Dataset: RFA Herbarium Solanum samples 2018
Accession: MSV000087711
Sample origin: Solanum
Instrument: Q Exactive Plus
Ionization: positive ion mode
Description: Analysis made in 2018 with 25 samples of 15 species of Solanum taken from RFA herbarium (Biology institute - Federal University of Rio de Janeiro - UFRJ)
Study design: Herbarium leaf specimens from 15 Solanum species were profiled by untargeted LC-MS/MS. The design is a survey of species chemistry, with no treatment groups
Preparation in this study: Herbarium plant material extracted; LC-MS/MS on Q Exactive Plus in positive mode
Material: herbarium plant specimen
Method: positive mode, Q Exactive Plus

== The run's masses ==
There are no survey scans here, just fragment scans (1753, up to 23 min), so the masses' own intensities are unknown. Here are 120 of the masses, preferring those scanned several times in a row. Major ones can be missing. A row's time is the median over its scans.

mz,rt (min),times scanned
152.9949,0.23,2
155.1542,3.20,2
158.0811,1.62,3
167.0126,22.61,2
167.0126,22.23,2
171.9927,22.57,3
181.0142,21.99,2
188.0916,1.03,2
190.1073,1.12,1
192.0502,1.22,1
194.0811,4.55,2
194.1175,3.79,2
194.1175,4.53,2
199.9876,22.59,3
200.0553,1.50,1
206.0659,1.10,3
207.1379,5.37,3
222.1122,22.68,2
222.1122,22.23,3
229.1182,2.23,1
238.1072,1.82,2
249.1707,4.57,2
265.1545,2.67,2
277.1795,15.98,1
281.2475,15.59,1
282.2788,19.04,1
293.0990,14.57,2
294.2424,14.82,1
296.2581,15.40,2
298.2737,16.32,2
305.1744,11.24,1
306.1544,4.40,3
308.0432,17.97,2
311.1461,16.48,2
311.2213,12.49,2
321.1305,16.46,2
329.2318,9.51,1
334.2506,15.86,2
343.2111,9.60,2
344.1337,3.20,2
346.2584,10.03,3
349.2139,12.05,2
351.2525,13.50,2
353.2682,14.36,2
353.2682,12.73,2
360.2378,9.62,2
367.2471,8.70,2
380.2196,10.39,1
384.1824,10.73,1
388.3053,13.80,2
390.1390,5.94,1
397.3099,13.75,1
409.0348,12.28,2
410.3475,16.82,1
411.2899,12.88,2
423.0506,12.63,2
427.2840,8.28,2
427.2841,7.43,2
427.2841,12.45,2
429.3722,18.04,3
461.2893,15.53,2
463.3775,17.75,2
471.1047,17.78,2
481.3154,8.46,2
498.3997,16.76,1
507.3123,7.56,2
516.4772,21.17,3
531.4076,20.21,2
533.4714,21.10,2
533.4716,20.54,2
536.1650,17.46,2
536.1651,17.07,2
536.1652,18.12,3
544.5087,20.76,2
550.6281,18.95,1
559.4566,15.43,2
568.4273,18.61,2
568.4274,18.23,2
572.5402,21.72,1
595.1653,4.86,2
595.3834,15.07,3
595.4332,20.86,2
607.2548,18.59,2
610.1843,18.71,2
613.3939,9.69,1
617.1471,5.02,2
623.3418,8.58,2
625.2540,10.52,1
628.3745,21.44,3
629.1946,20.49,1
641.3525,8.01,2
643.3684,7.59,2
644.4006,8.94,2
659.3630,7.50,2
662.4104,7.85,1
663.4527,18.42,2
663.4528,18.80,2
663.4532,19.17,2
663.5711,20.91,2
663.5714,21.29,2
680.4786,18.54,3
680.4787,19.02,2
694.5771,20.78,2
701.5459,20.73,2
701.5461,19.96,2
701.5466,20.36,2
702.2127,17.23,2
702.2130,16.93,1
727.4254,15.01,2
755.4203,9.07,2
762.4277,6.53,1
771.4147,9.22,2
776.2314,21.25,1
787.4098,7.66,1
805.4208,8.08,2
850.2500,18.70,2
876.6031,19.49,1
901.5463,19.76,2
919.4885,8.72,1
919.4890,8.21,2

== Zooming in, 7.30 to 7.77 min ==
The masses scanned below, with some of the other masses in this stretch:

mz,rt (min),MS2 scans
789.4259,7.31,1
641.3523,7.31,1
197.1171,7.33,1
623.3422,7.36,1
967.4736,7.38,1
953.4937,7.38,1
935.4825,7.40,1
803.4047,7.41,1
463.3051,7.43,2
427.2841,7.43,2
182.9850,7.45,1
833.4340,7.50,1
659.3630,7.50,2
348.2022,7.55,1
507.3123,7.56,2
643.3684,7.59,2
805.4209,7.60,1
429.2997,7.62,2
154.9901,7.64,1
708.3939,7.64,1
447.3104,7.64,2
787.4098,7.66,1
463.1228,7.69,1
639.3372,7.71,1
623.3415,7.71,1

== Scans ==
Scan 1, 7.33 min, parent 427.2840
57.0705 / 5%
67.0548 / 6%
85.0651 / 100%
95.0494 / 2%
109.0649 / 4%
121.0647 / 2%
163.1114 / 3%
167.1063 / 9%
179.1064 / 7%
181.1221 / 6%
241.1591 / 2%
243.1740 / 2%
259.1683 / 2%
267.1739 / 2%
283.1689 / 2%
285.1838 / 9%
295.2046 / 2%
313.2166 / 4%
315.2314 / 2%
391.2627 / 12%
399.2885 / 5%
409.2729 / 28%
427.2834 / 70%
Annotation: Composition C27H39O4+; not identified further.
Annotated peaks:
- 57.0705 C4H9+
- 67.0548 C5H7+
- 85.0651 C5H9O+
- 167.1063 C10H15O2+
- 179.1064 C11H15O2+
- 181.1221 C11H17O2+
- 285.1838 C19H25O2+
- 391.2627 C27H35O2+ (loss of 2 H2O)
- 399.2885 C26H39O3+ (loss of CO)
- 409.2729 C27H37O3+ (loss of H2O)
- 427.2834 precursor

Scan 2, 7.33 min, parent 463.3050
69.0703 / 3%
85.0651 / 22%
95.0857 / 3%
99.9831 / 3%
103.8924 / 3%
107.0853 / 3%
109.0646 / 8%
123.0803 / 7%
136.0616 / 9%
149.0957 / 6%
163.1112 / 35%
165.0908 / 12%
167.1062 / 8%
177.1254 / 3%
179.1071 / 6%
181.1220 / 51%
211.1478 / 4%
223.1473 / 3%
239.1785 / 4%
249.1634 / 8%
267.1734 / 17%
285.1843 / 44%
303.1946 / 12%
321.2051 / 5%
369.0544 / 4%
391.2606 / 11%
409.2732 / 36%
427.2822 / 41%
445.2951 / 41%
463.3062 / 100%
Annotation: Composition C27H43O6+; not identified further. Possibly formed in the source.
Annotated peaks:
- 69.0703 C5H9+
- 85.0651 C5H9O+
- 95.0857 C7H11+
- 107.0853 C8H11+
- 109.0646 C7H9O+
- 123.0803 C8H11O+
- 149.0957 C10H13O+
- 163.1112 C11H15O+
- 165.0908 C10H13O2+
- 167.1062 C10H15O2+
- 179.1071 C11H15O2+
- 181.1220 C11H17O2+
- 211.1478 C16H19+
- 223.1473 C17H19+
- 239.1785 C18H23+
- 249.1634 C19H21+
- 285.1843 C19H25O2+
- 303.1946 C19H27O3+
- 321.2051 C19H29O4+
- 409.2732 C27H37O3+ (loss of 3 H2O)
- 445.2951 C27H41O5+ (loss of H2O)
- 463.3062 precursor

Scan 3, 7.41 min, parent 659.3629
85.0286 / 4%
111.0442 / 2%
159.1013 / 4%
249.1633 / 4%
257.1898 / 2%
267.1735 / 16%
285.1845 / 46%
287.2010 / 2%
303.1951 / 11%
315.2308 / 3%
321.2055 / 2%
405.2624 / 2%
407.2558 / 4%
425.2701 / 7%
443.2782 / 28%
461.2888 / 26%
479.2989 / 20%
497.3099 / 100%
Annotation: C33H55O13+; most likely C33H54O13 as [M+H]+. No structure assigned.
Annotated peaks:
- 159.1013 C8H15O3+
- 249.1633 C19H21+
- 267.1735 C19H23O+
- 285.1845 C19H25O2+
- 303.1951 C19H27O3+
- 461.2888 C27H41O6+
- 479.2989 C27H43O7+
- 497.3099 C27H45O8+

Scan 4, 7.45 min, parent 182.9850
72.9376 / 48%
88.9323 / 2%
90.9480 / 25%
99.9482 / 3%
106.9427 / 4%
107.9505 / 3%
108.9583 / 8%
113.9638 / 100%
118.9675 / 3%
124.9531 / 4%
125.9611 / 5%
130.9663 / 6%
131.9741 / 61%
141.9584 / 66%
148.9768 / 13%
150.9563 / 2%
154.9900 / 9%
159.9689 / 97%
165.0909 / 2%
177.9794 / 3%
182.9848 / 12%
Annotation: Likely inorganic or metal-containing ion.

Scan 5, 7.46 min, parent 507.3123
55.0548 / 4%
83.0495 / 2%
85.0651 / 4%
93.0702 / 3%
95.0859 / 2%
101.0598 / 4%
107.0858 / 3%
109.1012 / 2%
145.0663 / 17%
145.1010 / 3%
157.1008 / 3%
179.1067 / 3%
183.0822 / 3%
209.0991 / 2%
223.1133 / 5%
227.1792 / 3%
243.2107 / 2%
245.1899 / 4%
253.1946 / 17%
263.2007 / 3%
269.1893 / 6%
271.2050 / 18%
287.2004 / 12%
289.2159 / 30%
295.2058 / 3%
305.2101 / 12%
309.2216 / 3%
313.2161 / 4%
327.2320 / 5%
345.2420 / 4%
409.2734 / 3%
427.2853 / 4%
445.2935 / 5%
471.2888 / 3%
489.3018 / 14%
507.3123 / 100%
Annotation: Neutral losses: H2O to 489.3018. By mass alone: 157.1008 C12H13+, 145.1010 C11H13+, 109.1012 C8H13+, 107.0858 C8H11+, 101.0598 C5H9O2+, 95.0859 C7H11+, 93.0702 C7H9+, 85.0651 C5H9O+, 83.0495 C5H7O+. No formula scored well. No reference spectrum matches.

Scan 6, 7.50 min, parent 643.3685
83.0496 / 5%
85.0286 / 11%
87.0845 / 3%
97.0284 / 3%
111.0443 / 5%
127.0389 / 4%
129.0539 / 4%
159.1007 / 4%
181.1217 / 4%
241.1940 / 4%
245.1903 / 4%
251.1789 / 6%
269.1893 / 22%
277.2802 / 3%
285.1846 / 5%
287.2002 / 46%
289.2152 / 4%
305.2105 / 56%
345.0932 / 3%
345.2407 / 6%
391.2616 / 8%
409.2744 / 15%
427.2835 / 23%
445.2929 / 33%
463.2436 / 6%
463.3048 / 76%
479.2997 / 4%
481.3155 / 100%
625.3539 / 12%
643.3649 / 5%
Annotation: C33H55O12+; most likely C33H54O12 as [M+H]+. No structure assigned. Class: Steroids and steroid derivatives.
Annotated peaks:
- 83.0496 C5H7O+
- 85.0286 C4H5O2+
- 111.0443 C6H7O2+
- 251.1789 C19H23+
- 269.1893 C19H25O+
- 285.1846 C19H25O2+
- 287.2002 C19H27O2+
- 305.2105 C19H29O3+
- 463.3048 C27H43O6+
- 479.2997 C27H43O7+
- 481.3155 C27H45O7+
- 643.3649 precursor

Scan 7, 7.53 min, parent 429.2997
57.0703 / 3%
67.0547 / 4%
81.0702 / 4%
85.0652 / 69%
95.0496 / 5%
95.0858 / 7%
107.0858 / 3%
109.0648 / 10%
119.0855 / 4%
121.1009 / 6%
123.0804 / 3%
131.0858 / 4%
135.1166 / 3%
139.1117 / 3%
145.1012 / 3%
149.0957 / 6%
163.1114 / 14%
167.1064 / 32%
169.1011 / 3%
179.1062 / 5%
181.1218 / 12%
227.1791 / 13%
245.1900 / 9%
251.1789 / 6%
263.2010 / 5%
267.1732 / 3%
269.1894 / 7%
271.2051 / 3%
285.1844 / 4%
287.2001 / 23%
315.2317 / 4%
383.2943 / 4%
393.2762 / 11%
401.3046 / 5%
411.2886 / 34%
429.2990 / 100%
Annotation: Composition C27H41O4+; not identified further.
Annotated peaks:
- 57.0703 C4H9+
- 67.0547 C5H7+
- 81.0702 C6H9+
- 85.0652 C5H9O+
- 95.0496 C6H7O+
- 95.0858 C7H11+
- 107.0858 C8H11+
- 109.0648 C7H9O+
- 119.0855 C9H11+
- 121.1009 C9H13+
- 123.0804 C8H11O+
- 131.0858 C10H11+
- 135.1166 C10H15+
- 139.1117 C9H15O+
- 145.1012 C11H13+
- 149.0957 C10H13O+
- 163.1114 C11H15O+
- 167.1064 C10H15O2+
- 169.1011 C13H13+
- 179.1062 C11H15O2+
- 181.1218 C11H17O2+
- 227.1791 C17H23+
- 245.1900 C17H25O+
- 251.1789 C19H23+
- 263.2010 C17H27O2+
- 267.1732 C19H23O+
- 269.1894 C19H25O+
- 271.2051 C19H27O+
- 285.1844 C19H25O2+
- 287.2001 C19H27O2+
- 315.2317 C21H31O2+
- 383.2943 C26H39O2+ (loss of CH2O2)
- 401.3046 C26H41O3+ (loss of CO)
- 411.2886 C27H39O3+ (loss of H2O)
- 429.2990 precursor

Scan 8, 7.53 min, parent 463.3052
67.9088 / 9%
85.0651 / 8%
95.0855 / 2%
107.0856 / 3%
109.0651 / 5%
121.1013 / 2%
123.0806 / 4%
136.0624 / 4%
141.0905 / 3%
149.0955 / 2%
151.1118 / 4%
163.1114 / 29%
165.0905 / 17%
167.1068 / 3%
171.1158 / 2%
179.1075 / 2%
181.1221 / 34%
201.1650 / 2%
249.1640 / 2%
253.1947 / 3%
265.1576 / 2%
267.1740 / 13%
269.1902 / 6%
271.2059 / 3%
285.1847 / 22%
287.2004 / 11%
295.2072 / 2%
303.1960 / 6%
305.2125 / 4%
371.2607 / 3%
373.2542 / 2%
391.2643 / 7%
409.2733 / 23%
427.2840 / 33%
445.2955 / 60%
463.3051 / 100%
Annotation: Composition C27H43O6+; not identified further.
Annotated peaks:
- 85.0651 C5H9O+
- 107.0856 C8H11+
- 109.0651 C7H9O+
- 121.1013 C9H13+
- 123.0806 C8H11O+
- 141.0905 C8H13O2+
- 151.1118 C10H15O+
- 163.1114 C11H15O+
- 165.0905 C10H13O2+
- 167.1068 C10H15O2+
- 181.1221 C11H17O2+
- 253.1947 C19H25+
- 269.1902 C19H25O+
- 271.2059 C19H27O+
- 285.1847 C19H25O2+
- 287.2004 C19H27O2+
- 303.1960 C19H27O3+
- 409.2733 C27H37O3+ (loss of 3 H2O)
- 427.2840 C27H39O4+ (loss of 2 H2O)
- 445.2955 C27H41O5+ (loss of H2O)
- 463.3051 precursor

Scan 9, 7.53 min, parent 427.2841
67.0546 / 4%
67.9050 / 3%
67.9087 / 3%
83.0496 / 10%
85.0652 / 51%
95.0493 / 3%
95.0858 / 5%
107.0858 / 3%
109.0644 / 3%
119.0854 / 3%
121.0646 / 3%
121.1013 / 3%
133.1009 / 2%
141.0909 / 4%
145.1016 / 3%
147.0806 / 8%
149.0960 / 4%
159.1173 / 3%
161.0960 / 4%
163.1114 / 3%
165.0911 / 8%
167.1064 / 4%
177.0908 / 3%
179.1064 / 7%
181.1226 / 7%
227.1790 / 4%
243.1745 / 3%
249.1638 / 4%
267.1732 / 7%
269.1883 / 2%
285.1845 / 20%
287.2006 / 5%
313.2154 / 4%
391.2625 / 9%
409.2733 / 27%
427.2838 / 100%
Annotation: Composition C27H39O4+; not identified further.
Annotated peaks:
- 67.0546 C5H7+
- 83.0496 C5H7O+
- 85.0652 C5H9O+
- 95.0493 C6H7O+
- 95.0858 C7H11+
- 107.0858 C8H11+
- 109.0644 C7H9O+
- 119.0854 C9H11+
- 121.0646 C8H9O+
- 121.1013 C9H13+
- 133.1009 C10H13+
- 141.0909 C8H13O2+
- 145.1016 C11H13+
- 147.0806 C10H11O+
- 149.0960 C10H13O+
- 159.1173 C12H15+
- 161.0960 C11H13O+
- 163.1114 C11H15O+
- 165.0911 C10H13O2+
- 167.1064 C10H15O2+
- 177.0908 C11H13O2+
- 179.1064 C11H15O2+
- 181.1226 C11H17O2+
- 227.1790 C17H23+
- 243.1745 C17H23O+
- 249.1638 C19H21+
- 267.1732 C19H23O+
- 285.1845 C19H25O2+
- 287.2006 C19H27O2+
- 313.2154 C21H29O2+
- 391.2625 C27H35O2+ (loss of 2 H2O)
- 409.2733 C27H37O3+ (loss of H2O)
- 427.2838 precursor

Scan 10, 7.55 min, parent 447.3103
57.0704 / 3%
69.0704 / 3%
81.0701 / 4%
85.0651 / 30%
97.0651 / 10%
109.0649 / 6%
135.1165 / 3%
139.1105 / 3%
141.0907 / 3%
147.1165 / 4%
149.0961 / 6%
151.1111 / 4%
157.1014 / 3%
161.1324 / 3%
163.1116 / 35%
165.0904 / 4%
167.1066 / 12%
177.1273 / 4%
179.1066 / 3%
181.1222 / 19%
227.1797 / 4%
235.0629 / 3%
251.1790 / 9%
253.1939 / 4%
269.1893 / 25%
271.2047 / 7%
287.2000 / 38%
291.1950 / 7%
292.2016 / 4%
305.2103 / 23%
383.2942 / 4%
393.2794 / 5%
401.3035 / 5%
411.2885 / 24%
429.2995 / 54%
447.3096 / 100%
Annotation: Composition C27H43O5+; not identified further. Class: Steroids and steroid derivatives.
Annotated peaks:
- 57.0704 C4H9+
- 69.0704 C5H9+
- 81.0701 C6H9+
- 85.0651 C5H9O+
- 97.0651 C6H9O+
- 109.0649 C7H9O+
- 135.1165 C10H15+
- 141.0907 C8H13O2+
- 147.1165 C11H15+
- 149.0961 C10H13O+
- 151.1111 C10H15O+
- 157.1014 C12H13+
- 161.1324 C12H17+
- 163.1116 C11H15O+
- 165.0904 C10H13O2+
- 167.1066 C10H15O2+
- 177.1273 C12H17O+
- 179.1066 C11H15O2+
- 181.1222 C11H17O2+
- 227.1797 C17H23+
- 269.1893 C19H25O+
- 271.2047 C19H27O+
- 287.2000 C19H27O2+
- 291.1950 C18H27O3+
- 305.2103 C19H29O3+
- 383.2942 C26H39O2+ (loss of CH2O2 + H2O)
- 393.2794 C27H37O2+ (loss of 3 H2O)
- 401.3035 C26H41O3+ (loss of CH2O2)
- 411.2885 C27H39O3+ (loss of 2 H2O)
- 429.2995 C27H41O4+ (loss of H2O)
- 447.3096 precursor

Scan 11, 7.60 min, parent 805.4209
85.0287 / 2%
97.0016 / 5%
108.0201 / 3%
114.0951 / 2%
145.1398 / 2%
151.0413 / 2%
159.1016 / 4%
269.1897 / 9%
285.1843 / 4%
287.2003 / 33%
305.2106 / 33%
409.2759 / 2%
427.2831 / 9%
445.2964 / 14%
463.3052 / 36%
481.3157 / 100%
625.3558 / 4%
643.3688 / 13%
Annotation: Ion formula probably C39H65O17+.
Annotated peaks:
- 269.1897 C19H25O+
- 285.1843 C19H25O2+
- 287.2003 C19H27O2+
- 305.2106 C19H29O3+
- 427.2831 C27H39O4+
- 463.3052 C27H43O6+
- 481.3157 C27H45O7+
- 643.3688 C33H55O12+

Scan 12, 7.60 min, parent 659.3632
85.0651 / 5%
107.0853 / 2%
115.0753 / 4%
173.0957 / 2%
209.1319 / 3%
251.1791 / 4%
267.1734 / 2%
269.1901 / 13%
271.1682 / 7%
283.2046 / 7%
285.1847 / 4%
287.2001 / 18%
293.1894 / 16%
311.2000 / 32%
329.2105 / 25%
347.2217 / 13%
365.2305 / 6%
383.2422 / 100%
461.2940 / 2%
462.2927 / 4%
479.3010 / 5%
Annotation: C33H55O13+; most likely C33H54O13 as [M+H]+. No structure assigned. This scan alone may not settle the call.
Annotated peaks:
- 85.0651 C5H9O+
- 251.1791 C19H23+
- 269.1901 C19H25O+
- 271.1682 C18H23O2+
- 283.2046 C20H27O+
- 287.2001 C19H27O2+
- 293.1894 C21H25O+
- 311.2000 C21H27O2+
- 329.2105 C21H29O3+
- 347.2217 C21H31O4+
- 383.2422 C21H35O6+
- 479.3010 C27H43O7+

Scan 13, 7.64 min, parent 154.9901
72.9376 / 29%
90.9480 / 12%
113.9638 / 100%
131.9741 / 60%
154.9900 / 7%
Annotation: Likely inorganic or metal-containing ion.

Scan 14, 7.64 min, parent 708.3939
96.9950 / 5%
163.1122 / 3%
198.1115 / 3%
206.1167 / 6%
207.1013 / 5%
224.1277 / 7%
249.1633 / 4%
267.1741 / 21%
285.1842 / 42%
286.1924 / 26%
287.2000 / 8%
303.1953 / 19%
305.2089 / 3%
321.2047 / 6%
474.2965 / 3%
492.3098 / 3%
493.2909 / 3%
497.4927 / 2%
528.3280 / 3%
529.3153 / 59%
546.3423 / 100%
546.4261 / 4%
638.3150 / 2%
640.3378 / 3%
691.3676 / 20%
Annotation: Neutral losses: NH3 to 691.3676, C6H10O5 to 546.3423. No formula scored well. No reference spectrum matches.

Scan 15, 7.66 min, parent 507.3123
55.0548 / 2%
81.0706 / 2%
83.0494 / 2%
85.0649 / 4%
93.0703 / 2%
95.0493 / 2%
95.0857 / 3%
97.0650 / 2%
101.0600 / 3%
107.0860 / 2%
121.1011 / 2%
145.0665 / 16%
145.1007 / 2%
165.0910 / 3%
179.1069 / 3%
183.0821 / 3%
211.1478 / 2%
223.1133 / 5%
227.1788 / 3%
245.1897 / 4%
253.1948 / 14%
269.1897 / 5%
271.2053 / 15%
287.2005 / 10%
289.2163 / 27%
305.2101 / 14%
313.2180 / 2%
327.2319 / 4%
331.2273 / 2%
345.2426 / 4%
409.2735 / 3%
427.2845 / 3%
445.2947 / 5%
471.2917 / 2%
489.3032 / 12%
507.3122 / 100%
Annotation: By mass alone: 165.0910 C10H13O2+, 145.1007 C11H13+, 121.1011 C9H13+, 107.0860 C8H11+, 101.0600 C5H9O2+, 97.0650 C6H9O+, 95.0857 C7H11+, 95.0493 C6H7O+, 93.0703 C7H9+, 85.0649 C5H9O+, 83.0494 C5H7O+. No formula scored well. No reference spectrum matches.

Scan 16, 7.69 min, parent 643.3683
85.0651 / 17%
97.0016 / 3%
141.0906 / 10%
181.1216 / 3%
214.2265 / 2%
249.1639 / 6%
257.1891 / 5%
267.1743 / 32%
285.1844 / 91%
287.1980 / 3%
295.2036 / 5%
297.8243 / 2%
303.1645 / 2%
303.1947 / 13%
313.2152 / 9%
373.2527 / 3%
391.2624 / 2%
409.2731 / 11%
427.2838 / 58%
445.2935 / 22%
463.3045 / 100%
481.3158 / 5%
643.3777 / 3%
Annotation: C33H55O12+; most likely C33H54O12 as [M+H]+. No structure assigned.
Annotated peaks:
- 85.0651 C5H9O+
- 141.0906 C8H13O2+
- 249.1639 C19H21+
- 257.1891 C18H25O+
- 267.1743 C19H23O+
- 285.1844 C19H25O2+
- 303.1947 C19H27O3+
- 313.2152 C21H29O2+
- 445.2935 C27H41O5+
- 463.3045 C27H43O6+
- 481.3158 C27H45O7+

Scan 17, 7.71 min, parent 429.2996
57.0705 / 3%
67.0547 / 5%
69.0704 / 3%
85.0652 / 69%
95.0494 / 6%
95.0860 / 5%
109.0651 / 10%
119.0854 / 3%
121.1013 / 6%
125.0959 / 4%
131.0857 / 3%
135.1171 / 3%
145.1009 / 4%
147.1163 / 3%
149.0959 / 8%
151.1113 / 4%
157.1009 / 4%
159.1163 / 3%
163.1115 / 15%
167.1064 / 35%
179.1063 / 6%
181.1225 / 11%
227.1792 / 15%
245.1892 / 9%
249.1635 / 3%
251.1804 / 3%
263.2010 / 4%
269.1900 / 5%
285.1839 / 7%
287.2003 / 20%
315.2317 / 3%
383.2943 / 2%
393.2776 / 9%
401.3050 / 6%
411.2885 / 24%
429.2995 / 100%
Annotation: Composition C27H41O4+; not identified further.
Annotated peaks:
- 57.0705 C4H9+
- 67.0547 C5H7+
- 69.0704 C5H9+
- 85.0652 C5H9O+
- 95.0494 C6H7O+
- 95.0860 C7H11+
- 109.0651 C7H9O+
- 119.0854 C9H11+
- 121.1013 C9H13+
- 125.0959 C8H13O+
- 135.1171 C10H15+
- 145.1009 C11H13+
- 147.1163 C11H15+
- 149.0959 C10H13O+
- 151.1113 C10H15O+
- 157.1009 C12H13+
- 163.1115 C11H15O+
- 167.1064 C10H15O2+
- 179.1063 C11H15O2+
- 181.1225 C11H17O2+
- 227.1792 C17H23+
- 245.1892 C17H25O+
- 263.2010 C17H27O2+
- 269.1900 C19H25O+
- 285.1839 C19H25O2+
- 287.2003 C19H27O2+
- 315.2317 C21H31O2+
- 393.2776 C27H37O2+ (loss of 2 H2O)
- 401.3050 C26H41O3+ (loss of CO)
- 411.2885 C27H39O3+ (loss of H2O)
- 429.2995 precursor

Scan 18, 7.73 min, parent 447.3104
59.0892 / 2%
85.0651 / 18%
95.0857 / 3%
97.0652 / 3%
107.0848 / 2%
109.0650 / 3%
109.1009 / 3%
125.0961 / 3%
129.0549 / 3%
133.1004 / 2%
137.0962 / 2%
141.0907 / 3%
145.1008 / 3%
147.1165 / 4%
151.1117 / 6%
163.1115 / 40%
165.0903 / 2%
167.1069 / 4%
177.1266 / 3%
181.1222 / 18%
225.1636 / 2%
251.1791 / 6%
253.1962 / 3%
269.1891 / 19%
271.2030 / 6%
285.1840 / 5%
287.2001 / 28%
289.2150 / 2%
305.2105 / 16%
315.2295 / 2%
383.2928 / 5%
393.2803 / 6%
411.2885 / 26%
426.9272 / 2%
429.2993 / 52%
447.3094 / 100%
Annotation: Composition C27H43O5+; not identified further.
Annotated peaks:
- 85.0651 C5H9O+
- 95.0857 C7H11+
- 97.0652 C6H9O+
- 107.0848 C8H11+
- 109.0650 C7H9O+
- 109.1009 C8H13+
- 125.0961 C8H13O+
- 129.0549 C6H9O3+
- 137.0962 C9H13O+
- 141.0907 C8H13O2+
- 145.1008 C11H13+
- 147.1165 C11H15+
- 151.1117 C10H15O+
- 163.1115 C11H15O+
- 165.0903 C10H13O2+
- 167.1069 C10H15O2+
- 177.1266 C12H17O+
- 181.1222 C11H17O2+
- 225.1636 C17H21+
- 269.1891 C19H25O+
- 285.1840 C19H25O2+
- 287.2001 C19H27O2+
- 289.2150 C19H29O2+
- 305.2105 C19H29O3+
- 411.2885 C27H39O3+ (loss of 2 H2O)
- 429.2993 C27H41O4+ (loss of H2O)
- 447.3094 precursor

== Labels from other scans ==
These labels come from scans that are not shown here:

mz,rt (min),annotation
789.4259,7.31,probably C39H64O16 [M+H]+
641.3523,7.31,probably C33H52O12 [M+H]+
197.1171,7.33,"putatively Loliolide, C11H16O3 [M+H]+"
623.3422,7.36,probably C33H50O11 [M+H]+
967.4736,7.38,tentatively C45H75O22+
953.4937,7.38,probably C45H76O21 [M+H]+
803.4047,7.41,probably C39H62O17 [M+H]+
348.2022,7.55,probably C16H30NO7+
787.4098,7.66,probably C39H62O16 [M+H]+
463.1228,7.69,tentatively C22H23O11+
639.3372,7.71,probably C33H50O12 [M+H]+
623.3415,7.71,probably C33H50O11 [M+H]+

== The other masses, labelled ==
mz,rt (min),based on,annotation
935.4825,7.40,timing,probably [M+H-H2O]+ of the molecule that gives 953.4937 (C45H76O21)
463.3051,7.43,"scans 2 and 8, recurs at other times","C27H43O6+ (perhaps background, or a peak's tail)"
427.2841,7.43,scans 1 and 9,C27H39O4+
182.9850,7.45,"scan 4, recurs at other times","probably an inorganic or metal-containing ion (perhaps background, or a peak's tail)"
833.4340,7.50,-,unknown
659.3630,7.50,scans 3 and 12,probably C33H54O13 [M+H]+
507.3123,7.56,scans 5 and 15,unknown
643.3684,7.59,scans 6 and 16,probably C33H54O12 [M+H]+
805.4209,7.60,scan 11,tentatively C39H65O17+
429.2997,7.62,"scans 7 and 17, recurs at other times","C27H41O4+ (perhaps background, or a peak's tail)"
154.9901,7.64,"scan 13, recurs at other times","probably an inorganic or metal-containing ion (perhaps background, or a peak's tail)"
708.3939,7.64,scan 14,unknown
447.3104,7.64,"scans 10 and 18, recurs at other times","C27H43O5+ (perhaps background, or a peak's tail)"

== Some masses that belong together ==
- At 7.38 min, 2 masses probably come from one molecule, C45H76O21: 953.4937 [M+H]+ and 935.4825 [M+H-H2O]+.